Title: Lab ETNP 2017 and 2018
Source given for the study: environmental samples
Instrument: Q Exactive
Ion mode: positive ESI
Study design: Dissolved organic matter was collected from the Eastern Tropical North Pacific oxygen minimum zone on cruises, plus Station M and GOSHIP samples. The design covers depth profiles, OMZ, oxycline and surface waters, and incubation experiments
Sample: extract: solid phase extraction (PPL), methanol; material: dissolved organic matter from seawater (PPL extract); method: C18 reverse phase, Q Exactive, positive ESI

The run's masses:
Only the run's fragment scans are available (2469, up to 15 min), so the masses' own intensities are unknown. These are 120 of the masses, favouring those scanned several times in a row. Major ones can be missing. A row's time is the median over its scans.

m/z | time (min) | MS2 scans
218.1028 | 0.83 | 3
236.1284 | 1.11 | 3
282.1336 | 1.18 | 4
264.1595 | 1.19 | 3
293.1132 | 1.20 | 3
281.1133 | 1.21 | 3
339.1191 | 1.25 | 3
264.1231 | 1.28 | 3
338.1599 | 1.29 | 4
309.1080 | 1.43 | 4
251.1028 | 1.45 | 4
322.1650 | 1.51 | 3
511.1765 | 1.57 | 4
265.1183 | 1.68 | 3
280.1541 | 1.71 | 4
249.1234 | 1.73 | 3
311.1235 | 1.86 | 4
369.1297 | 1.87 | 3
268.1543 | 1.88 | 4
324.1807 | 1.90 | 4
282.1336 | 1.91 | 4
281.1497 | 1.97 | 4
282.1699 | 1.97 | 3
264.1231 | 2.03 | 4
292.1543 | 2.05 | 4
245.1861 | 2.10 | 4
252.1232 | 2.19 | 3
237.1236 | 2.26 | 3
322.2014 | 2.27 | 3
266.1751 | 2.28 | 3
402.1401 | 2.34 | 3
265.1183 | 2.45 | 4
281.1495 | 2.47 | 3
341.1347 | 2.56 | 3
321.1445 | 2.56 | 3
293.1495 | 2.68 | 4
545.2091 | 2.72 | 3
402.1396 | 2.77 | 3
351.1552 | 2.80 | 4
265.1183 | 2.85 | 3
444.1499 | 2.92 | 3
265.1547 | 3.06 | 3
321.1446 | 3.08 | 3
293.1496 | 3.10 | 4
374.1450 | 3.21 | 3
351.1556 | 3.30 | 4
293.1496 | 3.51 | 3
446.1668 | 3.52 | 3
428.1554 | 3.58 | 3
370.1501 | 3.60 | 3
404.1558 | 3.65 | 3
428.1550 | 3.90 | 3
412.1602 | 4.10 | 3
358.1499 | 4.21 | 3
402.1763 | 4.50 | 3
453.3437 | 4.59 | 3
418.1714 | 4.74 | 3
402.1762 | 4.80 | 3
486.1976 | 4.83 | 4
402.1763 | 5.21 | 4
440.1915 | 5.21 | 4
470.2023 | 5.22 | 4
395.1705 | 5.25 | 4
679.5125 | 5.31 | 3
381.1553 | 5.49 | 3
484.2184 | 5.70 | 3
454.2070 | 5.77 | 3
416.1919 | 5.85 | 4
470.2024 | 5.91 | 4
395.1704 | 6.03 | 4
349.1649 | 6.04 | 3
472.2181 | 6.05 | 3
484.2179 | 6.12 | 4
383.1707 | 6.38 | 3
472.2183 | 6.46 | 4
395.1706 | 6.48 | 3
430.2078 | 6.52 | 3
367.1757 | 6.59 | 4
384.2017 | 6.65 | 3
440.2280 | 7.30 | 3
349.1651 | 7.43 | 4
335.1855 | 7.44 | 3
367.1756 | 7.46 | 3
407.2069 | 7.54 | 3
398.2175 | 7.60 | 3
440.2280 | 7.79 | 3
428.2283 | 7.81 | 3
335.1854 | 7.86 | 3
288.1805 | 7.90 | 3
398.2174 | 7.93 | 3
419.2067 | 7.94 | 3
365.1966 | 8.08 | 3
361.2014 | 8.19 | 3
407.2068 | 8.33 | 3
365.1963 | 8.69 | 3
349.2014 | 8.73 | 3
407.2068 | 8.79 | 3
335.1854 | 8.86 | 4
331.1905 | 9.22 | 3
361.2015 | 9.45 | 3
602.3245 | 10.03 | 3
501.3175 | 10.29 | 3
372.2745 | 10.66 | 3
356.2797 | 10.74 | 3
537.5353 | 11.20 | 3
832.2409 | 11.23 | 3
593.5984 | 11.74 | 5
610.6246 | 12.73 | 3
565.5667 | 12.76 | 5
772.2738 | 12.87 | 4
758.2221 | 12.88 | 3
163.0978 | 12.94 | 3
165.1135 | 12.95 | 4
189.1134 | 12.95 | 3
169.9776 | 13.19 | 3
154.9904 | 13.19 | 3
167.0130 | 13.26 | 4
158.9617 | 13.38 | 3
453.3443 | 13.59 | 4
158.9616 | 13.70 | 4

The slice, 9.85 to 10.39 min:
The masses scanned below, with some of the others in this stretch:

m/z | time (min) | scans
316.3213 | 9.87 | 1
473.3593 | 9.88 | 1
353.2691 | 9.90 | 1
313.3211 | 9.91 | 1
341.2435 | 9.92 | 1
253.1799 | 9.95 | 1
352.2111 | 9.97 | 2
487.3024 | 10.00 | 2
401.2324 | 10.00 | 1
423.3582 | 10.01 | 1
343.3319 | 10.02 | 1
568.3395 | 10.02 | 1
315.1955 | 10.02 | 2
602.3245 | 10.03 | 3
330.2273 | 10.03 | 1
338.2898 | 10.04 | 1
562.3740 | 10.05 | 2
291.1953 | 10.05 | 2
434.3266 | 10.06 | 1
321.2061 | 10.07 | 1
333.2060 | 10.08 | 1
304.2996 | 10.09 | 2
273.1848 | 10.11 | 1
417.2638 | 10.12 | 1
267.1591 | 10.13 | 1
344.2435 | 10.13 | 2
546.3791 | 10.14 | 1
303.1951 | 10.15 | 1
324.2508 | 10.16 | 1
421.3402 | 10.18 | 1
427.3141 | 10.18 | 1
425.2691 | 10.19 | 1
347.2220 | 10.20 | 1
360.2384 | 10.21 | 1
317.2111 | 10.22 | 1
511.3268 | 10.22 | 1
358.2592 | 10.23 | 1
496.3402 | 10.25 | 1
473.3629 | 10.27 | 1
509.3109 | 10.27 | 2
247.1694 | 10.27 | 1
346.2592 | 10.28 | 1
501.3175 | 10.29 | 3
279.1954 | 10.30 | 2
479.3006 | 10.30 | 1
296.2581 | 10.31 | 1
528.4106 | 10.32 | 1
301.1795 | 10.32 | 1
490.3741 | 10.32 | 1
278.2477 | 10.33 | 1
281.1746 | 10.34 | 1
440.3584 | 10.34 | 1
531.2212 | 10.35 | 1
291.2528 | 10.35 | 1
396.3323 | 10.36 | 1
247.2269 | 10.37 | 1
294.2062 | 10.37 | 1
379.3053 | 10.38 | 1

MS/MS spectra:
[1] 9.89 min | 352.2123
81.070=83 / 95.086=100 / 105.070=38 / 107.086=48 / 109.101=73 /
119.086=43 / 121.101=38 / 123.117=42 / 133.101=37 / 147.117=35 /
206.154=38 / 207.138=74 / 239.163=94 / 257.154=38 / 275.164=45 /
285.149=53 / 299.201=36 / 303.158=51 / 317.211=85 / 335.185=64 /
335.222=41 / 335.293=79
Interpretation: The ion is C19H30NO5+.
Annotated peaks: m/z 81.070 C6H9+ | m/z 95.086 C7H11+ | m/z 105.070 C8H9+ | m/z 107.086 C8H11+ | m/z 109.101 C8H13+ | m/z 119.086 C9H11+ | m/z 121.101 C9H13+ | m/z 123.117 C9H15+ | m/z 133.101 C10H13+ | m/z 147.117 C11H15+ | m/z 206.154 C13H20NO+ | m/z 207.138 C13H19O2+ | m/z 239.163 C14H23O3+ | m/z 257.154 C17H21O2+ | m/z 275.164 C17H23O3+ loss of C2H7NO2 | m/z 285.149 C18H21O3+ | m/z 303.158 C18H23O4+ | m/z 335.185 C19H27O5+ loss of NH3

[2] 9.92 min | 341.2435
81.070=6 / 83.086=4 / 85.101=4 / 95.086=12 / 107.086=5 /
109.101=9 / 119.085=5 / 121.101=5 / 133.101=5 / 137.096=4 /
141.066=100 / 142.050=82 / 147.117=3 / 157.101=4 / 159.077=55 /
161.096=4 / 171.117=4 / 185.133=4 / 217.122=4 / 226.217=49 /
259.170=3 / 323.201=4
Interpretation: C18H33N2O4+; most likely C18H32N2O4 as [M+H]+. No structure assigned.
Annotated peaks: m/z 81.070 C6H9+ | m/z 85.101 C6H13+ | m/z 95.086 C7H11+ | m/z 107.086 C8H11+ | m/z 109.101 C8H13+ | m/z 119.085 C9H11+ | m/z 121.101 C9H13+ | m/z 133.101 C10H13+ | m/z 141.066 C6H9N2O2+ | m/z 142.050 C6H8NO3+ | m/z 157.101 C12H13+ | m/z 159.077 C6H11N2O3+ | m/z 161.096 C11H13O+ | m/z 171.117 C13H15+ | m/z 226.217 C14H28NO+

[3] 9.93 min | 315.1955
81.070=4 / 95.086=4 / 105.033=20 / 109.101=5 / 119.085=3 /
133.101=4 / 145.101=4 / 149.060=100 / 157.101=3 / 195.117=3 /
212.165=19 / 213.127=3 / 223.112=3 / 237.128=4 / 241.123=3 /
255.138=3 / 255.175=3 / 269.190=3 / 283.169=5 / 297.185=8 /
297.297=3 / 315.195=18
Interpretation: The ion is C20H27O3+.
Annotated peaks: m/z 105.033 C7H5O+ | m/z 109.101 C8H13+ | m/z 149.060 C9H9O2+ | m/z 283.169 C19H23O2+ loss of CH4O | m/z 297.185 C20H25O2+ loss of H2O | m/z 315.195 C20H27O3+ (precursor)

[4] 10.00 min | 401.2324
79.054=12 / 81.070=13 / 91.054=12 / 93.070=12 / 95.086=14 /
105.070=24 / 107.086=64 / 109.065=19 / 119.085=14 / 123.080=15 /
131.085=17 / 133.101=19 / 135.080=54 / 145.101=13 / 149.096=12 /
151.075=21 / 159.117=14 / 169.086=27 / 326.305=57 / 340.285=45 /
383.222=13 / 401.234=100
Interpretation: The ion is C24H33O5+.
Annotated peaks: m/z 79.054 C6H7+ | m/z 81.070 C6H9+ | m/z 91.054 C7H7+ | m/z 93.070 C7H9+ | m/z 95.086 C7H11+ | m/z 105.070 C8H9+ | m/z 107.086 C8H11+ | m/z 109.065 C7H9O+ | m/z 119.085 C9H11+ | m/z 123.080 C8H11O+ | m/z 131.085 C10H11+ | m/z 133.101 C10H13+ | m/z 135.080 C9H11O+ | m/z 145.101 C11H13+ | m/z 149.096 C10H13O+ | m/z 151.075 C9H11O2+ | m/z 159.117 C12H15+ | m/z 169.086 C9H13O3+ | m/z 383.222 C24H31O4+ loss of H2O | m/z 401.234 C24H33O5+ (precursor)

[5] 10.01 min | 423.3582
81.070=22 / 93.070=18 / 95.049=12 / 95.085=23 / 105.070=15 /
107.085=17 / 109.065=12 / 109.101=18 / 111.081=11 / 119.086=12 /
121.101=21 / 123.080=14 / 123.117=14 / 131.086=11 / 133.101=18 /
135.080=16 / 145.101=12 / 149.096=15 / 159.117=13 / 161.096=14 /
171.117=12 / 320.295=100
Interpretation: Formula candidates: C25H47N2O3+, score 0.80. Top candidate: [M+H]+ of C25H46N2O3. Under C25H47N2O3+: fragment formulas: 320.295 C21H38NO+, 171.117 C13H15+, 161.096 C11H13O+, 159.117 C12H15+, 149.096 C10H13O+, 145.101 C11H13+, 135.080 C9H11O+, 133.101 C10H13+, 131.086 C10H11+, 123.117 C9H15+, 123.080 C8H11O+, 121.101 C9H13+, 119.086 C9H11+, 111.081 C7H11O+, 109.101 C8H13+, 109.065 C7H9O+, 107.085 C8H11+, 105.070 C8H9+, 95.085 C7H11+, 95.049 C6H7O+, 93.070 C7H9+, 81.070 C6H9+.

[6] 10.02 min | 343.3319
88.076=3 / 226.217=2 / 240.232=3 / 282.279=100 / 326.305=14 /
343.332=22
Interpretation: C20H43N2O2+; most likely C20H42N2O2 as [M+H]+. No structure assigned.
Annotated peaks: m/z 282.279 C18H36NO+ loss of C2H7NO | m/z 326.305 C20H40NO2+ loss of NH3 | m/z 343.332 C20H43N2O2+ (precursor)
Ranked candidates for C20H42N2O2 [M+H]+: 0.16 N-[2-(2-hydroxyethylamino)ethyl]hexadecanamide, CCCCCCCCCCCCCCCC(=O)NCCNCCO | 0.06 CCCCCCCCCCCCCCCC(=O)N(CCN)CCO (in silico) | 0.78 not listed

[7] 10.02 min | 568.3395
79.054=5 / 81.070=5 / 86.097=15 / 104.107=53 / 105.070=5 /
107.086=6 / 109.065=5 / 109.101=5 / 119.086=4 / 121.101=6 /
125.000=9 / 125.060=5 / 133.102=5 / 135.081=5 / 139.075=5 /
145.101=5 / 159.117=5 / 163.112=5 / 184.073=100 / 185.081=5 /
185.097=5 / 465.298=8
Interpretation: Lipid: LPC 22:6 (C30H50NO7P, [M+H]+).
Annotated peaks: m/z 79.054 C6H7+ | m/z 81.070 C6H9+ | m/z 86.097 C5H12N+ | m/z 104.107 C5H14NO+ | m/z 105.070 C8H9+ | m/z 107.086 C8H11+ | m/z 109.065 C7H9O+ | m/z 109.101 C8H13+ | m/z 119.086 C9H11+ | m/z 121.101 C9H13+ | m/z 125.000 C2H6O4P+ | m/z 125.060 C7H9O2+ | m/z 133.102 C10H13+ | m/z 135.081 C9H11O+ | m/z 139.075 C8H11O2+ | m/z 145.101 C11H13+ | m/z 159.117 C12H15+ | m/z 163.112 C11H15O+ | m/z 184.073 C5H15NO4P+ | m/z 185.081 C9H13O4+ | m/z 185.097 C13H13O+

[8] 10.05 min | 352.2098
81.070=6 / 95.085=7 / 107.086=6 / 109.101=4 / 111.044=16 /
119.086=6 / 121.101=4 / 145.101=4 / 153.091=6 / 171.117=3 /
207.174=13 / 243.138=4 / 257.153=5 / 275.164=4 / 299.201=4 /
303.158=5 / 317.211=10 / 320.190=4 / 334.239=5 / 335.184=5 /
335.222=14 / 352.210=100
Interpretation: C17H31NNaO5+; most likely C17H31NO5 as [M+Na]+. No structure assigned. This ion alone may not settle the call.
Annotated peaks: m/z 81.070 C6H9+ | m/z 95.085 C7H11+ | m/z 107.086 C8H11+ | m/z 109.101 C8H13+ | m/z 111.044 C6H7O2+ | m/z 119.086 C9H11+ | m/z 121.101 C9H13+ | m/z 145.101 C11H13+ | m/z 153.091 C9H13O2+ | m/z 171.117 C13H15+ | m/z 207.174 C14H23O+ | m/z 243.138 C16H19O2+ | m/z 257.153 C17H21O2+ | m/z 275.164 C17H23O3+ | m/z 335.184 C17H28NaO5+ loss of NH3 | m/z 352.210 C17H31NNaO5+ (precursor)

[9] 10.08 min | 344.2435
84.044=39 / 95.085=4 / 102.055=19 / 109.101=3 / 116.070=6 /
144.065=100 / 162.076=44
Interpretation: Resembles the [M+H]+ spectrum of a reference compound (CCCCCCCCCCCCC(=O)NC(CCCC(=O)O)C(=O)O, m/z 358.2588); the precursor differs by -CH2. Formula C18H33NO5, [M+H]+. Most simply one CH2 fewer (demethylated form or lower homolog), position undetermined.
Annotated peaks: m/z 84.044 C4H6NO+ | m/z 95.085 C7H11+ | m/z 102.055 C4H8NO2+ | m/z 109.101 C8H13+ | m/z 116.070 C5H10NO2+ | m/z 144.065 C6H10NO3+ | m/z 162.076 C6H12NO4+

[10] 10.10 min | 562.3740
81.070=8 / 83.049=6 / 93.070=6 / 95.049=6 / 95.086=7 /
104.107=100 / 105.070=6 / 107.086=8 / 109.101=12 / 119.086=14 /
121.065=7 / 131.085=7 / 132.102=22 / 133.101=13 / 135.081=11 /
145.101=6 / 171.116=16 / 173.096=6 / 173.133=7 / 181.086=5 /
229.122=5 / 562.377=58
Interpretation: Best ion formula, uncertain: C32H52NO7+.
Annotated peaks: m/z 81.070 C6H9+ | m/z 83.049 C5H7O+ | m/z 93.070 C7H9+ | m/z 95.049 C6H7O+ | m/z 95.086 C7H11+ | m/z 104.107 C5H14NO+ | m/z 105.070 C8H9+ | m/z 107.086 C8H11+ | m/z 109.101 C8H13+ | m/z 119.086 C9H11+ | m/z 121.065 C8H9O+ | m/z 131.085 C10H11+ | m/z 132.102 C6H14NO2+ | m/z 133.101 C10H13+ | m/z 135.081 C9H11O+ | m/z 145.101 C11H13+ | m/z 171.116 C13H15+ | m/z 173.096 C12H13O+ | m/z 173.133 C13H17+ | m/z 181.086 C10H13O3+ | m/z 229.122 C15H17O2+ | m/z 562.377 C32H52NO7+ (precursor)

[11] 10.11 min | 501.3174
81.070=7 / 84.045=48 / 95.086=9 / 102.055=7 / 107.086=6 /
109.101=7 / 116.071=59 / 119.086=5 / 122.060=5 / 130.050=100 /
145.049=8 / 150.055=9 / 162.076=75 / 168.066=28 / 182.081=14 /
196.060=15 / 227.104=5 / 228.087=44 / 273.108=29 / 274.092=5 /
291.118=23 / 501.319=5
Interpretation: Best ion formula, uncertain: C25H45N2O8+.
Annotated peaks: m/z 81.070 C6H9+ | m/z 84.045 C4H6NO+ | m/z 95.086 C7H11+ | m/z 102.055 C4H8NO2+ | m/z 107.086 C8H11+ | m/z 109.101 C8H13+ | m/z 116.071 C5H10NO2+ | m/z 119.086 C9H11+ | m/z 122.060 C7H8NO+ | m/z 130.050 C5H8NO3+ | m/z 145.049 C6H9O4+ | m/z 150.055 C8H8NO2+ | m/z 162.076 C6H12NO4+ | m/z 168.066 C8H10NO3+ | m/z 182.081 C9H12NO3+ | m/z 196.060 C9H10NO4+ | m/z 228.087 C10H14NO5+ | m/z 273.108 C11H17N2O6+ | m/z 274.092 C11H16NO7+ | m/z 291.118 C11H19N2O7+ | m/z 501.319 C25H45N2O8+ (precursor)
Ranked candidates for C25H44N2O8 [M+H]+: 0.15 O=C(O)CCCCCCCCCCCCCCCCC(=O)NC(CCC(=O)NCC(=O)O)C(=O)O | 0.85 not listed

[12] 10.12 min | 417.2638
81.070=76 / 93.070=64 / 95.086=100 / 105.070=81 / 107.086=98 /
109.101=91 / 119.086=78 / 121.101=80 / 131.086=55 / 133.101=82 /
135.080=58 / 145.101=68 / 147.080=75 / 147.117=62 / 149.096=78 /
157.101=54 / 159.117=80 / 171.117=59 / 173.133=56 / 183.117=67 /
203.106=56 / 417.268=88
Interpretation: The ion is C25H37O5+.
Annotated peaks: m/z 81.070 C6H9+ | m/z 93.070 C7H9+ | m/z 95.086 C7H11+ | m/z 105.070 C8H9+ | m/z 107.086 C8H11+ | m/z 109.101 C8H13+ | m/z 119.086 C9H11+ | m/z 121.101 C9H13+ | m/z 131.086 C10H11+ | m/z 133.101 C10H13+ | m/z 135.080 C9H11O+ | m/z 145.101 C11H13+ | m/z 147.080 C10H11O+ | m/z 147.117 C11H15+ | m/z 149.096 C10H13O+ | m/z 157.101 C12H13+ | m/z 159.117 C12H15+ | m/z 171.117 C13H15+ | m/z 173.133 C13H17+ | m/z 183.117 C14H15+ | m/z 203.106 C13H15O2+ | m/z 417.268 C25H37O5+ (precursor)

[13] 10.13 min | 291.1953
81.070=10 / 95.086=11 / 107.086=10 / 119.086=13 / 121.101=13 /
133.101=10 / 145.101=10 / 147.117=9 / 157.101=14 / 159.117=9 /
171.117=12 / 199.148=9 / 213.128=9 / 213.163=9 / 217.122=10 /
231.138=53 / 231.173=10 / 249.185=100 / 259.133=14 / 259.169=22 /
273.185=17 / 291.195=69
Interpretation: The ion is C18H27O3+.
Annotated peaks: m/z 81.070 C6H9+ | m/z 95.086 C7H11+ | m/z 107.086 C8H11+ | m/z 119.086 C9H11+ | m/z 121.101 C9H13+ | m/z 133.101 C10H13+ | m/z 145.101 C11H13+ | m/z 147.117 C11H15+ | m/z 157.101 C12H13+ | m/z 159.117 C12H15+ | m/z 171.117 C13H15+ | m/z 199.148 C15H19+ loss of C3H8O3 | m/z 213.128 C15H17O+ | m/z 213.163 C16H21+ loss of C2H6O3 | m/z 217.122 C14H17O2+ loss of C4H10O | m/z 231.138 C15H19O2+ loss of C3H8O | m/z 249.185 C16H25O2+ loss of C2H2O | m/z 259.169 C17H23O2+ loss of CH4O | m/z 273.185 C18H25O2+ loss of H2O | m/z 291.195 C18H27O3+ (precursor)

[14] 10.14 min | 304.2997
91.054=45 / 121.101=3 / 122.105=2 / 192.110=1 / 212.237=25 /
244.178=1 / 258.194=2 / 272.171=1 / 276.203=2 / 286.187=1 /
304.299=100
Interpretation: The ion is C21H38N+. Likely class: Benzene and substituted derivatives. A better scan would help confirm this.
Annotated peaks: m/z 91.054 C7H7+ | m/z 121.101 C9H13+ | m/z 212.237 C14H30N+ loss of C7H8 | m/z 304.299 C21H38N+ (precursor)

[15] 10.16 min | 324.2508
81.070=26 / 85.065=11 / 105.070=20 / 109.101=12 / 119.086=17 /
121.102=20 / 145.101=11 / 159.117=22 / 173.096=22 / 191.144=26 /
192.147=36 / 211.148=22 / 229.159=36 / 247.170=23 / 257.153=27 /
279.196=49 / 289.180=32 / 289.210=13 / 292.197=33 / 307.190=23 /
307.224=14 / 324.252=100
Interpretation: Best ion formula, uncertain: C17H35NNaO3+. This ion alone may not settle the call.

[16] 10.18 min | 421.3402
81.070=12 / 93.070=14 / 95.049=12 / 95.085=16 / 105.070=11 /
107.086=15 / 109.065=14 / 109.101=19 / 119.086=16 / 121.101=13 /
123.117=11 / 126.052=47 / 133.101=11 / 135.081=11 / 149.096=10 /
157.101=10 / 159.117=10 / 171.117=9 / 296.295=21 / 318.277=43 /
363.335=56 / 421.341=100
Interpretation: C23H46N2NaO3+; most likely C23H46N2O3 as [M+Na]+. No structure assigned. Likely class: Carboxylic acids and derivatives.
Annotated peaks: m/z 81.070 C6H9+ | m/z 93.070 C7H9+ | m/z 95.049 C6H7O+ | m/z 95.085 C7H11+ | m/z 105.070 C8H9+ | m/z 107.086 C8H11+ | m/z 109.065 C7H9O+ | m/z 109.101 C8H13+ | m/z 119.086 C9H11+ | m/z 121.101 C9H13+ | m/z 123.117 C9H15+ | m/z 126.052 C4H9NNaO2+ | m/z 133.101 C10H13+ | m/z 135.081 C9H11O+ | m/z 149.096 C10H13O+ | m/z 157.101 C12H13+ | m/z 159.117 C12H15+ | m/z 171.117 C13H15+ | m/z 296.295 C19H38NO+ | m/z 318.277 C19H37NNaO+ | m/z 363.335 C21H44N2NaO+ loss of C2H2O2 | m/z 421.341 C23H46N2NaO3+ (precursor)
Ranked candidates for C23H46N2O3 [M+Na]+: 0.50 pendecamaine, CCCCCCCCCCCCCCCC(=O)NCCC[N+](C)(C)CC(=O)[O-] | 0.50 not listed

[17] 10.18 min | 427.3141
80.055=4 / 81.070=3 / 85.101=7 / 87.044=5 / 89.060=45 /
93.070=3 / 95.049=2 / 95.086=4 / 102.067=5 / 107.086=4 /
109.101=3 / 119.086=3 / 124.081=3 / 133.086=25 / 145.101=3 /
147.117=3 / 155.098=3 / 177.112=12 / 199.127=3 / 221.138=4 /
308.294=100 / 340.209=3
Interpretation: Small ions: 133.086 C6H13O3+, 89.060 C4H9O2+, 85.101 C6H13+. Often a marker: 133.086 (polyethylene glycol unit), 89.060 (polyethylene glycol unit); isomers are possible.

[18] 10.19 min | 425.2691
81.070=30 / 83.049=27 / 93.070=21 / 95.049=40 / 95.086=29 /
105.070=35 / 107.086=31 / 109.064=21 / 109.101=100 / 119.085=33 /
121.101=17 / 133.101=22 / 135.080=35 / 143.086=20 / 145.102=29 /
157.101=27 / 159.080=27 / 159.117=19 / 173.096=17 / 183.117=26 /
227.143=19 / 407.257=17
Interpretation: C27H37O4+; most likely C27H36O4 as [M+H]+. No structure assigned. Likely class: Prenol lipids.
Annotated peaks: m/z 81.070 C6H9+ | m/z 83.049 C5H7O+ | m/z 93.070 C7H9+ | m/z 95.049 C6H7O+ | m/z 95.086 C7H11+ | m/z 105.070 C8H9+ | m/z 107.086 C8H11+ | m/z 109.064 C7H9O+ | m/z 109.101 C8H13+ | m/z 119.085 C9H11+ | m/z 121.101 C9H13+ | m/z 133.101 C10H13+ | m/z 135.080 C9H11O+ | m/z 143.086 C11H11+ | m/z 145.102 C11H13+ | m/z 157.101 C12H13+ | m/z 159.080 C11H11O+ | m/z 159.117 C12H15+ | m/z 173.096 C12H13O+ | m/z 183.117 C14H15+ | m/z 227.143 C16H19O+ | m/z 407.257 C27H35O3+ loss of H2O
Ranked candidates for C27H36O4 [M+H]+: 0.40 Apo-10a(2)-fucoxanthinal, CC(C=CC=O)=CC=CC=C(C)C=CC=C(C)C(=O)CC12OC1(C)CC(O)CC2(C)C | 0.05 CC(C=CC=O)=CC=CC=C(C)C=CC=C(C)C(=O)CC(=O)C1(C)CC(O)CC1(C)C (in silico) | 0.55 not listed

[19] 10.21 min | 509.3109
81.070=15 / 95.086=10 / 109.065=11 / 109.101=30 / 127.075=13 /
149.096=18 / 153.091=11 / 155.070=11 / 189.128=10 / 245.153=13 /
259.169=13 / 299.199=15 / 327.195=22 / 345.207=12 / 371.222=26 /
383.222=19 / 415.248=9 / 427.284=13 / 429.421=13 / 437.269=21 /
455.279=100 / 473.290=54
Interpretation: C28H45O8+; most likely C28H44O8 as [M+H]+. No structure assigned.
Annotated peaks: m/z 81.070 C6H9+ | m/z 95.086 C7H11+ | m/z 109.065 C7H9O+ | m/z 109.101 C8H13+ | m/z 127.075 C7H11O2+ | m/z 149.096 C10H13O+ | m/z 153.091 C9H13O2+ | m/z 155.070 C8H11O3+ | m/z 189.128 C13H17O+ | m/z 245.153 C16H21O2+ | m/z 259.169 C17H23O2+ | m/z 345.207 C21H29O4+ | m/z 415.248 C25H35O5+ | m/z 427.284 C27H39O4+ | m/z 437.269 C28H37O4+ | m/z 455.279 C28H39O5+ loss of 3 H2O | m/z 473.290 C28H41O6+ loss of 2 H2O

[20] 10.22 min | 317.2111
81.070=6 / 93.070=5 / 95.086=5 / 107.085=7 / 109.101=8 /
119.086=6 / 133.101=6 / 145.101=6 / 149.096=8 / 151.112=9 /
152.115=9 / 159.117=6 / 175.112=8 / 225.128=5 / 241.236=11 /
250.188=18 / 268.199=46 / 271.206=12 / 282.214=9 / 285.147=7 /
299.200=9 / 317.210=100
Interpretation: The ion is C20H29O3+.
Annotated peaks: m/z 81.070 C6H9+ | m/z 93.070 C7H9+ | m/z 95.086 C7H11+ | m/z 107.085 C8H11+ | m/z 109.101 C8H13+ | m/z 119.086 C9H11+ | m/z 133.101 C10H13+ | m/z 145.101 C11H13+ | m/z 149.096 C10H13O+ | m/z 151.112 C10H15O+ | m/z 159.117 C12H15+ | m/z 175.112 C12H15O+ | m/z 271.206 C19H27O+ loss of CH2O2 | m/z 299.200 C20H27O2+ loss of H2O | m/z 317.210 C20H29O3+ (precursor)

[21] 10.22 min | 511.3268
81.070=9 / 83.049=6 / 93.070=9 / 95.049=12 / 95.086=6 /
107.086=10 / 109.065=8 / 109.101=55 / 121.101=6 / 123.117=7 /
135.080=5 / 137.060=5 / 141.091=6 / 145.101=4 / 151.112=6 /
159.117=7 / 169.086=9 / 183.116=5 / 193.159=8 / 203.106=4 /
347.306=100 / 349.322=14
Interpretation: C28H47O8+; most likely C28H46O8 as [M+H]+. No structure assigned. Some main peaks are unassigned, so the spectrum may be mixed.

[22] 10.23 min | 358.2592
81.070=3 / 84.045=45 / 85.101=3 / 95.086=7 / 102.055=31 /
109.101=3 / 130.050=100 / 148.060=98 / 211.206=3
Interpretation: Level 2: C19H35NO5 | [M+H]+ | O=C(O)C(CCC(=O)O)NC(=O)CCCCCCCCCCCCC The spectrum does not place double bonds or branches.
Annotated peaks: m/z 81.070 C6H9+ | m/z 84.045 C4H6NO+ | m/z 85.101 C6H13+ | m/z 95.086 C7H11+ | m/z 102.055 C4H8NO2+ | m/z 109.101 C8H13+ | m/z 130.050 C5H8NO3+ | m/z 148.060 C5H10NO4+ | m/z 211.206 C14H27O+

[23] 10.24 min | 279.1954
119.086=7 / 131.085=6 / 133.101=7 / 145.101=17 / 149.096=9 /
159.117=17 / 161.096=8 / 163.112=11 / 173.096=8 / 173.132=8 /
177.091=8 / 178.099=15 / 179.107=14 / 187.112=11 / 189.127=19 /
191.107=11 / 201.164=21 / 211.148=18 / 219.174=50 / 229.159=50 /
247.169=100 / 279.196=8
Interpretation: The ion is C17H27O3+.
Annotated peaks: m/z 119.086 C9H11+ | m/z 131.085 C10H11+ | m/z 133.101 C10H13+ | m/z 145.101 C11H13+ | m/z 149.096 C10H13O+ | m/z 159.117 C12H15+ | m/z 161.096 C11H13O+ | m/z 163.112 C11H15O+ | m/z 173.132 C13H17+ | m/z 177.091 C11H13O2+ | m/z 178.099 C11H14O2+• | m/z 179.107 C11H15O2+ | m/z 189.127 C13H17O+ loss of C4H10O2 | m/z 191.107 C12H15O2+ loss of C5H12O | m/z 201.164 C15H21+ loss of C2H6O3 | m/z 211.148 C16H19+ | m/z 219.174 C15H23O+ loss of C2H4O2 | m/z 229.159 C16H21O+ | m/z 247.169 C16H23O2+ loss of CH4O | m/z 279.196 C17H27O3+ (precursor)

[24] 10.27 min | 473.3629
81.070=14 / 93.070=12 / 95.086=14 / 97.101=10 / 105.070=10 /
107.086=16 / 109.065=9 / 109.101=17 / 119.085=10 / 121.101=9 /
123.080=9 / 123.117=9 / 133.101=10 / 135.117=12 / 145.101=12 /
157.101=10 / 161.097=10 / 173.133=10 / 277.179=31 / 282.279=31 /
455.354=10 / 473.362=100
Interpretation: The ion is C30H49O4+.
Annotated peaks: m/z 81.070 C6H9+ | m/z 93.070 C7H9+ | m/z 95.086 C7H11+ | m/z 97.101 C7H13+ | m/z 105.070 C8H9+ | m/z 107.086 C8H11+ | m/z 109.065 C7H9O+ | m/z 109.101 C8H13+ | m/z 119.085 C9H11+ | m/z 121.101 C9H13+ | m/z 123.080 C8H11O+ | m/z 123.117 C9H15+ | m/z 133.101 C10H13+ | m/z 135.117 C10H15+ | m/z 145.101 C11H13+ | m/z 157.101 C12H13+ | m/z 161.097 C11H13O+ | m/z 173.133 C13H17+ | m/z 277.179 C17H25O3+ | m/z 455.354 C30H47O3+ loss of H2O | m/z 473.362 C30H49O4+ (precursor)

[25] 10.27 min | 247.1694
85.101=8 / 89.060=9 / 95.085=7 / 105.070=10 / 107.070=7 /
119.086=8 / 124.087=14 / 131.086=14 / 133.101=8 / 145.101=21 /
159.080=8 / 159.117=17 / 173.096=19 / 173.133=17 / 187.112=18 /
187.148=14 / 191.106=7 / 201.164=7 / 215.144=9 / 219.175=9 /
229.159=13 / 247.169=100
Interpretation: The ion is C16H23O2+.
Annotated peaks: m/z 85.101 C6H13+ | m/z 95.085 C7H11+ | m/z 105.070 C8H9+ | m/z 119.086 C9H11+ | m/z 131.086 C10H11+ | m/z 133.101 C10H13+ | m/z 145.101 C11H13+ | m/z 159.080 C11H11O+ loss of C5H12O | m/z 159.117 C12H15+ loss of C4H8O2 | m/z 173.096 C12H13O+ loss of C4H10O | m/z 173.133 C13H17+ loss of C3H6O2 | m/z 187.112 C13H15O+ loss of C3H8O | m/z 187.148 C14H19+ loss of C2H4O2 | m/z 191.106 C12H15O2+ loss of C4H8 | m/z 201.164 C15H21+ loss of CH2O2 | m/z 215.144 C15H19O+ loss of CH4O | m/z 219.175 C15H23O+ loss of CO | m/z 229.159 C16H21O+ loss of H2O | m/z 247.169 C16H23O2+ (precursor)

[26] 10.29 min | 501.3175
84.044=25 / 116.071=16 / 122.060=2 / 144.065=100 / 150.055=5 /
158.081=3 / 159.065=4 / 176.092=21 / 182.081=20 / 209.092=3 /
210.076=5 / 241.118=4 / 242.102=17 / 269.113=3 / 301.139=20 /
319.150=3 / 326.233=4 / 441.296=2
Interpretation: C25H45N2O8+; most likely C25H44N2O8 as [M+H]+. No structure assigned. Likely class: Carboxylic acids and derivatives.
Annotated peaks: m/z 84.044 C4H6NO+ | m/z 116.071 C5H10NO2+ | m/z 144.065 C6H10NO3+ | m/z 150.055 C8H8NO2+ | m/z 176.092 C7H14NO4+ | m/z 182.081 C9H12NO3+ | m/z 210.076 C10H12NO4+ | m/z 242.102 C11H16NO5+ | m/z 301.139 C13H21N2O6+
Ranked candidates for C25H44N2O8 [M+H]+: 0.17 CCCCCCCCCCCC(=O)NC(CCC(=O)NC(CCC(=O)OC)C(=O)OC)C(=O)OC (in silico) | 0.83 not listed

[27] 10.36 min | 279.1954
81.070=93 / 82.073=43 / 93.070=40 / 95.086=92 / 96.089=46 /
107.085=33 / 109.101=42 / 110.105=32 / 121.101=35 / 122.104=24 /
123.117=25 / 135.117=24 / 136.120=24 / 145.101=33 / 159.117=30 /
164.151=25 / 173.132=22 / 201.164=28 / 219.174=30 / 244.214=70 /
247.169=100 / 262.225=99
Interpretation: The ion is C17H27O3+.
Annotated peaks: m/z 81.070 C6H9+ | m/z 93.070 C7H9+ | m/z 95.086 C7H11+ | m/z 107.085 C8H11+ | m/z 109.101 C8H13+ | m/z 121.101 C9H13+ | m/z 123.117 C9H15+ | m/z 135.117 C10H15+ | m/z 145.101 C11H13+ | m/z 159.117 C12H15+ | m/z 173.132 C13H17+ | m/z 201.164 C15H21+ loss of C2H6O3 | m/z 219.174 C15H23O+ loss of C2H4O2 | m/z 247.169 C16H23O2+ loss of CH4O

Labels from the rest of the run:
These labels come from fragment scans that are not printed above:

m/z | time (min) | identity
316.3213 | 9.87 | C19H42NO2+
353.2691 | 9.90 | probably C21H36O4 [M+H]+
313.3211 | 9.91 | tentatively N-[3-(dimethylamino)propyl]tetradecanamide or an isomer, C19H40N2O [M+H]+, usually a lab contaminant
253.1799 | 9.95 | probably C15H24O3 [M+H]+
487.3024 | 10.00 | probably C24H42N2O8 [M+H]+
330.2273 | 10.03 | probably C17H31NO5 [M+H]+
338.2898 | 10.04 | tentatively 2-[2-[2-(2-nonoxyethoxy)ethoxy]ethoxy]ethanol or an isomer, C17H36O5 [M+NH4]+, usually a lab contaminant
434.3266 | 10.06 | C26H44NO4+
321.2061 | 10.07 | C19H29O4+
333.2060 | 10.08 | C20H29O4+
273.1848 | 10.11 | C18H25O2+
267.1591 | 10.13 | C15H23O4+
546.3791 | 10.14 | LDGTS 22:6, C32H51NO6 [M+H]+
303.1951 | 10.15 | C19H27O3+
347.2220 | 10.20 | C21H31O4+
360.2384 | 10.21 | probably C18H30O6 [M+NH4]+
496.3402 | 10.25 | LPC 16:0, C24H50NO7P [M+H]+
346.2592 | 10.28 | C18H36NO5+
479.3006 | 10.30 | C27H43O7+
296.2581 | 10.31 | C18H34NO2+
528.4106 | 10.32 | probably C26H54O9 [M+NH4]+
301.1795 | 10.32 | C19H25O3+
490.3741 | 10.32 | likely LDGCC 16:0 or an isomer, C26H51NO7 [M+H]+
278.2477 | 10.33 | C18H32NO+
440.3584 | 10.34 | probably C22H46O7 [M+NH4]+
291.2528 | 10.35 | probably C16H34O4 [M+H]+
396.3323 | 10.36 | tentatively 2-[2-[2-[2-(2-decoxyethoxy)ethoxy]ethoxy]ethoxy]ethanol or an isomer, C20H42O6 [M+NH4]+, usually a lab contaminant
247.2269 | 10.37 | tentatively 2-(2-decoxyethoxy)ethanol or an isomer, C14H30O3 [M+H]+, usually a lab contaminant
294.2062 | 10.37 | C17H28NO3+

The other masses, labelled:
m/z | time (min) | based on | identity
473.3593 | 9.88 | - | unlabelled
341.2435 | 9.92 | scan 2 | probably C18H32N2O4 [M+H]+
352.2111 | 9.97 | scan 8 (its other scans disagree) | probably C17H31NO5 [M+Na]+
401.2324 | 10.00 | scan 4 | C24H33O5+
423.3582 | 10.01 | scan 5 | unlabelled
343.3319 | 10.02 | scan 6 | probably C20H42N2O2 [M+H]+
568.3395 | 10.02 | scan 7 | LPC 22:6, C30H50NO7P [M+H]+
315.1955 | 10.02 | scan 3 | C20H27O3+
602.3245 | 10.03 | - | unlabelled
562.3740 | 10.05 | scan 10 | tentatively C32H52NO7+
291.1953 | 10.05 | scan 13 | C18H27O3+
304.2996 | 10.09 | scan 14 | probably C21H38N+
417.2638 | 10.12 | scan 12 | C25H37O5+
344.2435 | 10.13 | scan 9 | probably C18H33NO5 [M+H]+
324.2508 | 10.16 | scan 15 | tentatively C17H35NNaO3+
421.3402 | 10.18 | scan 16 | probably C23H46N2O3 [M+Na]+
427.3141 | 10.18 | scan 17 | unlabelled
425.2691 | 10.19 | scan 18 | probably C27H36O4 [M+H]+
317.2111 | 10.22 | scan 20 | C20H29O3+
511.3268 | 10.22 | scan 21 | probably C28H46O8 [M+H]+ (the spectrum may be mixed)
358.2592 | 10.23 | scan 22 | putatively CCCCCCCCCCCCCC(=O)NC(CCC(=O)O)C(=O)O or an isomer, C19H35NO5 [M+H]+
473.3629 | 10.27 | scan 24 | C30H49O4+
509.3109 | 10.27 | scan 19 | probably C28H44O8 [M+H]+
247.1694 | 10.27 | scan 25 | C16H23O2+
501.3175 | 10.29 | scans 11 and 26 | probably C25H44N2O8 [M+H]+
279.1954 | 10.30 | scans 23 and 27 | C17H27O3+
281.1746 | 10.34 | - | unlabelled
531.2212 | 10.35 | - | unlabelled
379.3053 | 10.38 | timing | probably [M+H]+ of the molecule that gives 396.3323 (C20H42O6), usually a lab contaminant

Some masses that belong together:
- At 10.36 min, 2 masses probably come from one molecule, tentatively 2-[2-[2-[2-(2-decoxyethoxy)ethoxy]ethoxy]ethoxy]ethanol or an isomer (C20H42O6), usually a lab contaminant: 396.3323 [M+NH4]+ and 379.3053 [M+H]+.